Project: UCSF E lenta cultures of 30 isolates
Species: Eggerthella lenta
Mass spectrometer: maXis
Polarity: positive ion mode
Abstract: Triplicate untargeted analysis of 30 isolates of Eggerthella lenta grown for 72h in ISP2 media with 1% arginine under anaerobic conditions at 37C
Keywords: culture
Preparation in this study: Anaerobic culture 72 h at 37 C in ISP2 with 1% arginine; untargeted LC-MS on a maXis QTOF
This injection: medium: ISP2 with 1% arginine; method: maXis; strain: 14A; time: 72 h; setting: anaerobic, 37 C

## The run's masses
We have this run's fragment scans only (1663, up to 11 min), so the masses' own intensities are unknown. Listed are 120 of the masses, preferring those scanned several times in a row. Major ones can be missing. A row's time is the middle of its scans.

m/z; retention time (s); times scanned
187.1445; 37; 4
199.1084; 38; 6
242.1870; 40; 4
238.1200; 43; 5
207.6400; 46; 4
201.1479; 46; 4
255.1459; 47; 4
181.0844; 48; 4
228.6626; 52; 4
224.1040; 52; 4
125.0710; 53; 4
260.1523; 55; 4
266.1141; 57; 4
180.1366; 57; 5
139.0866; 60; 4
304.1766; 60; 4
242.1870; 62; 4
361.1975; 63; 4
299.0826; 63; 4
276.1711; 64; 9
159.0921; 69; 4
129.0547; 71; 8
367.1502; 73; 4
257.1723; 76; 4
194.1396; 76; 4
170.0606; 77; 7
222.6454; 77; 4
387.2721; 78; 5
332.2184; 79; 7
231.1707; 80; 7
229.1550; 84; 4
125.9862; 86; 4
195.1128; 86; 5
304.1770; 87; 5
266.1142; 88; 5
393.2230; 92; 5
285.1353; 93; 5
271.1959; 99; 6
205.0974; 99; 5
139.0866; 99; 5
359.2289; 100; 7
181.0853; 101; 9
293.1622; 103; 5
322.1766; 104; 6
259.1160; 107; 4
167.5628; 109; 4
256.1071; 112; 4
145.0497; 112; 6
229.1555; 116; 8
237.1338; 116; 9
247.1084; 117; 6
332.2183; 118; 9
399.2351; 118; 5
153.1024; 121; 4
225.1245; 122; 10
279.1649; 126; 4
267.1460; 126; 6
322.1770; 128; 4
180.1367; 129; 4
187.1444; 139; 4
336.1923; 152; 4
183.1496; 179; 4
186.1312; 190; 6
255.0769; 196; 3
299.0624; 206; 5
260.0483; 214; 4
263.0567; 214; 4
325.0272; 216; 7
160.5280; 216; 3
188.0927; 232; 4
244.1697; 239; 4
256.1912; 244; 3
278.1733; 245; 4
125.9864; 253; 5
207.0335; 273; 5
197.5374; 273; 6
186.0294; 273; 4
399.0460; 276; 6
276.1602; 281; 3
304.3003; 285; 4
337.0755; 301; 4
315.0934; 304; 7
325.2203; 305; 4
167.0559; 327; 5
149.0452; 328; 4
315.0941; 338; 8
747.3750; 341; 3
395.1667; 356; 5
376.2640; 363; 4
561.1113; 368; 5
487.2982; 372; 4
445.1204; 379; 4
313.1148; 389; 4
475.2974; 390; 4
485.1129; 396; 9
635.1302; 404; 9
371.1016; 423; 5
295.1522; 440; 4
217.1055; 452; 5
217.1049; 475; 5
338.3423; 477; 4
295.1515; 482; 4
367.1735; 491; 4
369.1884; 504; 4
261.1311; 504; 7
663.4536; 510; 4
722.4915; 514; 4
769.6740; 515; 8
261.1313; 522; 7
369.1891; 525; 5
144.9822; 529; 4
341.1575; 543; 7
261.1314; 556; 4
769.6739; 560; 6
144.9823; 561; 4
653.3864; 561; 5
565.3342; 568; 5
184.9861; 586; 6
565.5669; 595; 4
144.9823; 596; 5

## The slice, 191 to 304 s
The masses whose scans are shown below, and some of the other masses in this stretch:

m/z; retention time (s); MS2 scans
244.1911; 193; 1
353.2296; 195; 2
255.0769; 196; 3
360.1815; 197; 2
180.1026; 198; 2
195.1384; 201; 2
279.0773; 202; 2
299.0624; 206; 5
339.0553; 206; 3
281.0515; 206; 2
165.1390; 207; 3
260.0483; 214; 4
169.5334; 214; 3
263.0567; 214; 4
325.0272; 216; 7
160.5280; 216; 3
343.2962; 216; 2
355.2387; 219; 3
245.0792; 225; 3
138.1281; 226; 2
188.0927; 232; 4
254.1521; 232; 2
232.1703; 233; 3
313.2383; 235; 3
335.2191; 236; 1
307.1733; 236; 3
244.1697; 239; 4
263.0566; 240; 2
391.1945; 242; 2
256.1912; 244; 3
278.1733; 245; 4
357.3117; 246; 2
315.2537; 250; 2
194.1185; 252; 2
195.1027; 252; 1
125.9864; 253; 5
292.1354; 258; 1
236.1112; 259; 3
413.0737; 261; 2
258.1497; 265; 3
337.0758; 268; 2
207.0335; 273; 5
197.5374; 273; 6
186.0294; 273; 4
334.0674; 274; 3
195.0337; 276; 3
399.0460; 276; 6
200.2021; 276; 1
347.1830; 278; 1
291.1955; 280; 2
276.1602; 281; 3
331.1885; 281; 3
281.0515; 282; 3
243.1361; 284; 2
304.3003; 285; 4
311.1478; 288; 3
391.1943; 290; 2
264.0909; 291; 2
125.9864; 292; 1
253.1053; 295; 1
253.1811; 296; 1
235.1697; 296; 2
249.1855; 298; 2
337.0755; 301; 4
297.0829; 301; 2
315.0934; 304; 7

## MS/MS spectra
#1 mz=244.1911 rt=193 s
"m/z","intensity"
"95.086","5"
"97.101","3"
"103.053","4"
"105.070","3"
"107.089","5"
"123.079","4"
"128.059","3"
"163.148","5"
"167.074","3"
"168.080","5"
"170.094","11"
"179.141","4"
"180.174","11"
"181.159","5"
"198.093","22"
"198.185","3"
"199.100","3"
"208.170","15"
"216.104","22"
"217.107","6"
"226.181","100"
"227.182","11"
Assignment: Likely formula C13H25NO3 ([M+H]+, ion C13H26NO3+). (p = 0.91).
Peak assignments: 226.181 C13H24NO2+; 208.170 C13H22NO+; 181.159 C12H21O+; 180.174 C12H22N+; 163.148 C12H19+; 95.086 C7H11+

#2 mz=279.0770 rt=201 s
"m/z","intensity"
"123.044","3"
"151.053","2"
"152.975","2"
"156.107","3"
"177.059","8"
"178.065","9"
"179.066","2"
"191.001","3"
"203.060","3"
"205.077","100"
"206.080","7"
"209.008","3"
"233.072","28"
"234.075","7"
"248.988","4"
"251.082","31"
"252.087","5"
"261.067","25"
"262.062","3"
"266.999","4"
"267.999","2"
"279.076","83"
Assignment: Likely formula C16H10N2O3 ([M+H]+, ion C16H11N2O3+). (p = 0.94).
Structure candidates for C16H10N2O3 [M+H]+, most likely first: 1-(furan-3-yl)-9H-pyrido[3,4-b]indole-3-carboxylic acid, O=C(O)c1cc2c([nH]c3ccccc32)c(-c2ccoc2)n1 (16%); Dehydroxymethylflazine, O=C(O)c1cc2c([nH]c3ccccc32)c(-c2ccco2)n1 (15%); none of these (69%)
Peak assignments: 279.076 C16H11N2O3+ precursor; 261.067 C16H9N2O2+; 251.082 C15H11N2O2+; 233.072 C15H9N2O+; 205.077 C14H9N2+; 178.065 C13H8N+

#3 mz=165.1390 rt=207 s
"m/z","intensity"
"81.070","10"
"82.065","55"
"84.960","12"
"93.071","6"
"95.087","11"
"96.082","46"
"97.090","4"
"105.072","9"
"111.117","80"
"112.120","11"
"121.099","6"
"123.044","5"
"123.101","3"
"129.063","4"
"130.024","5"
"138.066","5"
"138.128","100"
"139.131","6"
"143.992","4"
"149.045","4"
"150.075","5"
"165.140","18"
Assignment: Likely formula C10H16N2 ([M+H]+, ion C10H17N2+). (p = 0.95).
Peak assignments: 165.140 C10H17N2+ precursor; 138.128 C9H16N+; 111.117 C8H15+; 96.082 C6H10N+; 95.087 C7H11+; 93.071 C7H9+; 82.065 C5H8N+; 81.070 C6H9+

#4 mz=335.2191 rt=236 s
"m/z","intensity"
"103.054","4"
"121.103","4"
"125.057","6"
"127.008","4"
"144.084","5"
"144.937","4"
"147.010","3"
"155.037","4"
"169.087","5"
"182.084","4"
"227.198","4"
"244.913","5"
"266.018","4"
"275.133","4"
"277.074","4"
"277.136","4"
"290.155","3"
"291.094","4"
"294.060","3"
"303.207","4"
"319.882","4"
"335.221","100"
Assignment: Composition C18H32NaO4+; not identified further. This ion alone may not settle the call.

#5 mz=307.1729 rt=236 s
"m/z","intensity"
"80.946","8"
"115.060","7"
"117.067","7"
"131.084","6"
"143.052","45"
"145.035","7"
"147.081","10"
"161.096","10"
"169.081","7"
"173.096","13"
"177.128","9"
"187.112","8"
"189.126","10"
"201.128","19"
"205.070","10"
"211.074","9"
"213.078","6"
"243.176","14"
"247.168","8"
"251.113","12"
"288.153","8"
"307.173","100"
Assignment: Tentative formulas, best first: C18H27O2S+ 0.23. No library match.

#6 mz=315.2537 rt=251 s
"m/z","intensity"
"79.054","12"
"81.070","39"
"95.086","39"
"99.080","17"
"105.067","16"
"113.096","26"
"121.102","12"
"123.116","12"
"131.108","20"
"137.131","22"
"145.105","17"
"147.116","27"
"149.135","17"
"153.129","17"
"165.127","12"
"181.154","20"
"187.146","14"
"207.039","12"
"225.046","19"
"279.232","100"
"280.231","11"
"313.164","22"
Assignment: Composition C18H35O4+; not identified further. (p = 1.00).
Peak assignments: 279.232 C18H31O2+; 165.127 C11H17O+; 153.129 C10H17O+; 147.116 C11H15+; 123.116 C9H15+; 121.102 C9H13+; 113.096 C7H13O+; 99.080 C6H11O+; 95.086 C7H11+; 81.070 C6H9+; 79.054 C6H7+

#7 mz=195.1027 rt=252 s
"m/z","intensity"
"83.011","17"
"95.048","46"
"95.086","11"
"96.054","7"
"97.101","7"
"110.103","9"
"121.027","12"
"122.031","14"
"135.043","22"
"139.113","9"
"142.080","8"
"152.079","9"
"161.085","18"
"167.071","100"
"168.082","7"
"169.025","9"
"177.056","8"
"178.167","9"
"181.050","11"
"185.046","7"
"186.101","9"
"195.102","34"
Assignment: Likely formula C11H14O3 ([M+H]+, ion C11H15O3+). (p = 0.91).
Structure candidates for C11H14O3 [M+H]+, most likely first: Butyl paraben, CCCCOC(=O)c1ccc(O)cc1 (10%); Ethyl 4-ethoxybenzoate, CCOC(=O)c1ccc(OCC)cc1 (5%); none of these (85%)
Peak assignments: 195.102 C11H15O3+ precursor; 167.071 C9H11O3+; 139.113 C9H15O+; 135.043 C8H7O2+; 97.101 C7H13+; 95.086 C7H11+

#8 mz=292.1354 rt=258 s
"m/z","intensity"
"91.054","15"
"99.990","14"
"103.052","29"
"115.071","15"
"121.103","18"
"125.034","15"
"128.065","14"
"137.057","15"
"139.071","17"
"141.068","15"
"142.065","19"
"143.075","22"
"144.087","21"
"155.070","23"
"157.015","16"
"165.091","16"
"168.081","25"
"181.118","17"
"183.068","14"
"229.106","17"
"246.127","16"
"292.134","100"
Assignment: Ion formula probably C19H18NO2+. A better scan would help confirm this. Much of the strong signal is not assigned to this ion.

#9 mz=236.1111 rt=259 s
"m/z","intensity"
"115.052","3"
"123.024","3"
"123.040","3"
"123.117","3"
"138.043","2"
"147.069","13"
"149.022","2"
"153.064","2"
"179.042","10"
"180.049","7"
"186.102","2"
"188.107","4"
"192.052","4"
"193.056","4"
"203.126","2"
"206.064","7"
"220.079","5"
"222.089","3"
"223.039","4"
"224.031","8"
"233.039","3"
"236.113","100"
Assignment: Precursor loses CH4S to 188.107, C4H8 to 180.049. Small ions: 123.117 C9H15+. No confident formula. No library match.

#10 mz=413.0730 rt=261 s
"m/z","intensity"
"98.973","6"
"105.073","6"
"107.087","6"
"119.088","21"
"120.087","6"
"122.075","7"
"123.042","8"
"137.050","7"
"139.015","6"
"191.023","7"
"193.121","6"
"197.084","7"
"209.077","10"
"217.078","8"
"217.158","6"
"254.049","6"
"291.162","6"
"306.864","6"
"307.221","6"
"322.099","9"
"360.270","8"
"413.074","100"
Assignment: No confident formula. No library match.

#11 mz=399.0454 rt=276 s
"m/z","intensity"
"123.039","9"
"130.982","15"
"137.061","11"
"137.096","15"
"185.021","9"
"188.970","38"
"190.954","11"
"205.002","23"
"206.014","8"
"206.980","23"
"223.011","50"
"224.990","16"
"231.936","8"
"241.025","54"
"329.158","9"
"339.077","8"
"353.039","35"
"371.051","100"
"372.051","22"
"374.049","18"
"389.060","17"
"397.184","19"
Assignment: Precursor loses CO to 371.051, CH2O2 to 353.039. No confident formula. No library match.

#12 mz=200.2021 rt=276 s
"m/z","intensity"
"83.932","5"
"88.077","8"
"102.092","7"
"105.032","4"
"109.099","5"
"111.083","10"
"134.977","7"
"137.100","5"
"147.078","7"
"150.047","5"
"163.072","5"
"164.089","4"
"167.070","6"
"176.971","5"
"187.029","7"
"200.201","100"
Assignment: Ion formula probably C12H26NO+. A better scan would help confirm this.

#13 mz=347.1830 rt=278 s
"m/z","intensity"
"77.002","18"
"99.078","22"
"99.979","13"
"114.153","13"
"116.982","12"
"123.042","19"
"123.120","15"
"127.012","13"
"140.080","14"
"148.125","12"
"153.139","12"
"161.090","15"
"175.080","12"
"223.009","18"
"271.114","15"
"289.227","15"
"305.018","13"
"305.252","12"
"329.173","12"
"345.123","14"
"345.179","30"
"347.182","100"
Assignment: Precursor loses H2O to 329.173. Small ions: 153.139 C9H17N2+. No confident formula. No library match.

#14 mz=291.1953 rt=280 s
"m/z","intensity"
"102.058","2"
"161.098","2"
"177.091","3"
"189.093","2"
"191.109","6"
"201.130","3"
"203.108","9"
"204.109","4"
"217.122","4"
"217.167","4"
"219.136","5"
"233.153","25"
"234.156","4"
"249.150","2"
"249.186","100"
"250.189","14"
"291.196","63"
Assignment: Composition C18H27O3+; not identified further. (p = 1.00).
Structure candidates, most likely first: COC(=O)CC(O)c1cc(C(C)(C)C)c(O)c(C(C)(C)C)c1 as [M+H-H2O]+ (8%); 1-(3,5-ditert-butyl-4-hydroxyphenyl)butane-1,3-dione, CC(=O)CC(=O)c1cc(C(C)(C)C)c(O)c(C(C)(C)C)c1 as [M+H]+ (5%); none of these (87%)
Peak assignments: 291.196 C18H27O3+ precursor; 249.186 C16H25O2+; 233.153 C15H21O2+; 217.122 C14H17O2+; 203.108 C13H15O2+

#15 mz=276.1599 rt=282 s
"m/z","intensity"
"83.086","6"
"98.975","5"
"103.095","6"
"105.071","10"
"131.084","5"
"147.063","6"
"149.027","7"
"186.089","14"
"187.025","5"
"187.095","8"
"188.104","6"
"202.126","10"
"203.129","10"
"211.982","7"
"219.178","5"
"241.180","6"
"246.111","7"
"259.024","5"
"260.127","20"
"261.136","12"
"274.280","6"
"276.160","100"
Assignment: Composition C16H22NO3+; not identified further. A better scan would help confirm this.

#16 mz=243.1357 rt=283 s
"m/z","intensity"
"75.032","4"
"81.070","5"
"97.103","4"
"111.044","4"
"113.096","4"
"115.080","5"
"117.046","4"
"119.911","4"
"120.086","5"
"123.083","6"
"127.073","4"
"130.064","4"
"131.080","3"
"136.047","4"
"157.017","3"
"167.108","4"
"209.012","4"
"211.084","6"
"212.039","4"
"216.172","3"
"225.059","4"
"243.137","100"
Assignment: Small ions: 81.070 C6H9+. No confident formula. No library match.

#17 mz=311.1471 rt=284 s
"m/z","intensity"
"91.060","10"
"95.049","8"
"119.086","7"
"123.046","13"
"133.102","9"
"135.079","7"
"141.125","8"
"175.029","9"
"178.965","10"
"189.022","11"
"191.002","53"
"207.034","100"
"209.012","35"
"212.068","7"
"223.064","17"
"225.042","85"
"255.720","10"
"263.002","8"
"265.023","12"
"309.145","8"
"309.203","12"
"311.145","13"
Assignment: Likely siloxane background ion. A better scan would help confirm this. (p = 0.93)

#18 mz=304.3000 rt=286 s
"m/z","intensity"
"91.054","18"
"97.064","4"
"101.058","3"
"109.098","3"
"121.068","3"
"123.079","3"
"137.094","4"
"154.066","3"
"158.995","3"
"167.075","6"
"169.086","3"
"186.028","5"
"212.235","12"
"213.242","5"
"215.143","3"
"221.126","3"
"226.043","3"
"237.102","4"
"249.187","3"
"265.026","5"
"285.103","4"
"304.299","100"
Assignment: Ion formula probably C21H38N+.

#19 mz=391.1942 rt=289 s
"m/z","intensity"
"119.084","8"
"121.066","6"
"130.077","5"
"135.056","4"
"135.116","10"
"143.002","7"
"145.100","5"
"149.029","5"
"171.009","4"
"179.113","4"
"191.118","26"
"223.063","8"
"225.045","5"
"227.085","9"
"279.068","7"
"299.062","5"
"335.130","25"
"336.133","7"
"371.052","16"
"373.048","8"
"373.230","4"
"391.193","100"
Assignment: Precursor loses C4H8 to 335.130. Small ions: 135.116 C10H15+. No confident formula. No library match.

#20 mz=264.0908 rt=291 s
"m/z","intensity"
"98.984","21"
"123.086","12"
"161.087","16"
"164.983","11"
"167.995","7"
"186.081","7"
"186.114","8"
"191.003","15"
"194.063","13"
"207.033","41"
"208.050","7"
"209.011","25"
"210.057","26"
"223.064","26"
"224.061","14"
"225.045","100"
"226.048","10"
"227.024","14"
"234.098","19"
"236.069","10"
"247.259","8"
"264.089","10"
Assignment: Likely siloxane background ion. A better scan would help confirm this. (p = 0.93)

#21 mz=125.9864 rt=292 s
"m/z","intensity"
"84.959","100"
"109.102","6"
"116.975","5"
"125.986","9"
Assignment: Likely inorganic or metal-containing ion. (p = 0.80)

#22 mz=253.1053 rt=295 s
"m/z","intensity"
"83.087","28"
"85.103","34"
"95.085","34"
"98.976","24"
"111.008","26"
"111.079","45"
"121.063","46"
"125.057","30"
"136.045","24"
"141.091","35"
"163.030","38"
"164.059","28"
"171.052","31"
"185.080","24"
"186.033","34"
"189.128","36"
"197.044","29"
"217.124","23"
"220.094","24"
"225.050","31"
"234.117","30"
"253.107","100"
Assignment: Ion formula probably C11H18NaO5+.

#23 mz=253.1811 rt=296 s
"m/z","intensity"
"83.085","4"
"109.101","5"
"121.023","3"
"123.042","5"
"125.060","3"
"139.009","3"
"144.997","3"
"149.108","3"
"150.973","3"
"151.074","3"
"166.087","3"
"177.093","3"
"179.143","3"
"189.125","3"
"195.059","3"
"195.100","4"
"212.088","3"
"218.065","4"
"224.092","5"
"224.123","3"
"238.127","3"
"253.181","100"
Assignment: Ion formula probably C15H25O3+. A better scan would help confirm this.

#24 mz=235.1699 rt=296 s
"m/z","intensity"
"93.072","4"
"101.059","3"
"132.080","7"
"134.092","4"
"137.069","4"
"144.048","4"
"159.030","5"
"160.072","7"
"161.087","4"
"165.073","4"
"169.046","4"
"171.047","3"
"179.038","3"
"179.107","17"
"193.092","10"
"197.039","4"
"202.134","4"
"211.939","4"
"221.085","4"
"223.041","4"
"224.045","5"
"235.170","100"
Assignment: Ion formula probably C15H23O2+.

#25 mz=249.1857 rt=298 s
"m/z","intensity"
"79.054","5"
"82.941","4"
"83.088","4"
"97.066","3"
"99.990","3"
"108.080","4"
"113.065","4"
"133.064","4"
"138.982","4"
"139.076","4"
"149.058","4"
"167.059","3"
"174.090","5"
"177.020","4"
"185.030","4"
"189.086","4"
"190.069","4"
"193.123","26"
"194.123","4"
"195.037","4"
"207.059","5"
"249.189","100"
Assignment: Precursor loses C4H8 to 193.123. Small ions: 97.066 C6H9O+, 79.054 C6H7+. Tentative formulas, best first: C16H25O2+ 0.12. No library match.

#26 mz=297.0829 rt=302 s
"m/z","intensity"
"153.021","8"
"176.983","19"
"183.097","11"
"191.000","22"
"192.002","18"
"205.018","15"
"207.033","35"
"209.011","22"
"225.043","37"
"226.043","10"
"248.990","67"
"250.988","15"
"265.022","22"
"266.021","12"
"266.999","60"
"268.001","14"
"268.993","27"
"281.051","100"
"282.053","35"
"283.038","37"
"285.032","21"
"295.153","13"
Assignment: Likely siloxane background ion. A better scan would help confirm this. (p = 0.93)

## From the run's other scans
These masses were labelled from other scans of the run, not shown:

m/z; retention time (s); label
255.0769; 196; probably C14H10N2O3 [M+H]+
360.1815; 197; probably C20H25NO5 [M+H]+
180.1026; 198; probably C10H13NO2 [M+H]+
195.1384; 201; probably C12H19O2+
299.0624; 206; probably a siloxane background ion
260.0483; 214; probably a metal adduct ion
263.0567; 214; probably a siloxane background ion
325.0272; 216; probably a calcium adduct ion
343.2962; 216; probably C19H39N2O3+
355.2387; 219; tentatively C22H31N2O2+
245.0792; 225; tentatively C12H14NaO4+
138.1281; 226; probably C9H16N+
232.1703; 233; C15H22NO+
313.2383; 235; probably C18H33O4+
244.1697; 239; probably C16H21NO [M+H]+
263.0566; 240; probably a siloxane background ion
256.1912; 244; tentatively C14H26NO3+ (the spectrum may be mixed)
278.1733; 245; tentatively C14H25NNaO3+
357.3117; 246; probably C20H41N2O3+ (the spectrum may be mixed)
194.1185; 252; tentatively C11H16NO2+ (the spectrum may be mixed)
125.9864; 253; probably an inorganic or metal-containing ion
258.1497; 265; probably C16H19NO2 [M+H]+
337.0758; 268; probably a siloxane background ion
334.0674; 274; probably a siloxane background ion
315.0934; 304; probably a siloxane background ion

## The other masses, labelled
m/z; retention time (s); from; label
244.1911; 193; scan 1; probably C13H25NO3 [M+H]+
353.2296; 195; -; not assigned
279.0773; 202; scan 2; probably C16H10N2O3 [M+H]+
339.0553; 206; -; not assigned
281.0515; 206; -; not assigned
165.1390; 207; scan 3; probably C10H16N2 [M+H]+
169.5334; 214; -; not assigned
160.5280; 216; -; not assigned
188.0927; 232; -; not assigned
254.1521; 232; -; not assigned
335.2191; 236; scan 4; probably C18H32NaO4+
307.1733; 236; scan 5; not assigned
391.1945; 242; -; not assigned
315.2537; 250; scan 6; C18H35O4+
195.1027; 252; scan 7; probably C11H14O3 [M+H]+
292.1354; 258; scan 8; tentatively C19H18NO2+ (the spectrum may be mixed)
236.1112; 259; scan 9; not assigned
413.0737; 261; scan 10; not assigned
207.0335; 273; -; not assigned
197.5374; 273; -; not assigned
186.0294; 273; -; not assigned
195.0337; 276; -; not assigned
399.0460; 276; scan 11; not assigned
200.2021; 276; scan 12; tentatively C12H26NO+
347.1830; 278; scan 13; not assigned
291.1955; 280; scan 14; C18H27O3+
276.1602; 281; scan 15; probably C16H22NO3+
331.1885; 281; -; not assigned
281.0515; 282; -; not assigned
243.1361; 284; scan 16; not assigned
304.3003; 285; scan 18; tentatively C21H38N+
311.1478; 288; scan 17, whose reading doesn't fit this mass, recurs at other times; not assigned (perhaps background, or a peak's tail)
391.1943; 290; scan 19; not assigned
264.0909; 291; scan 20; probably a siloxane background ion
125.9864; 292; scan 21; probably an inorganic or metal-containing ion
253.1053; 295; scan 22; tentatively C11H18NaO5+
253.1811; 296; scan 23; tentatively C15H25O3+
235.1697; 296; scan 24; tentatively C15H23O2+
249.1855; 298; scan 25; not assigned
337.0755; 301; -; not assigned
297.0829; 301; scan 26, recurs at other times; probably a siloxane background ion (perhaps background, or a peak's tail)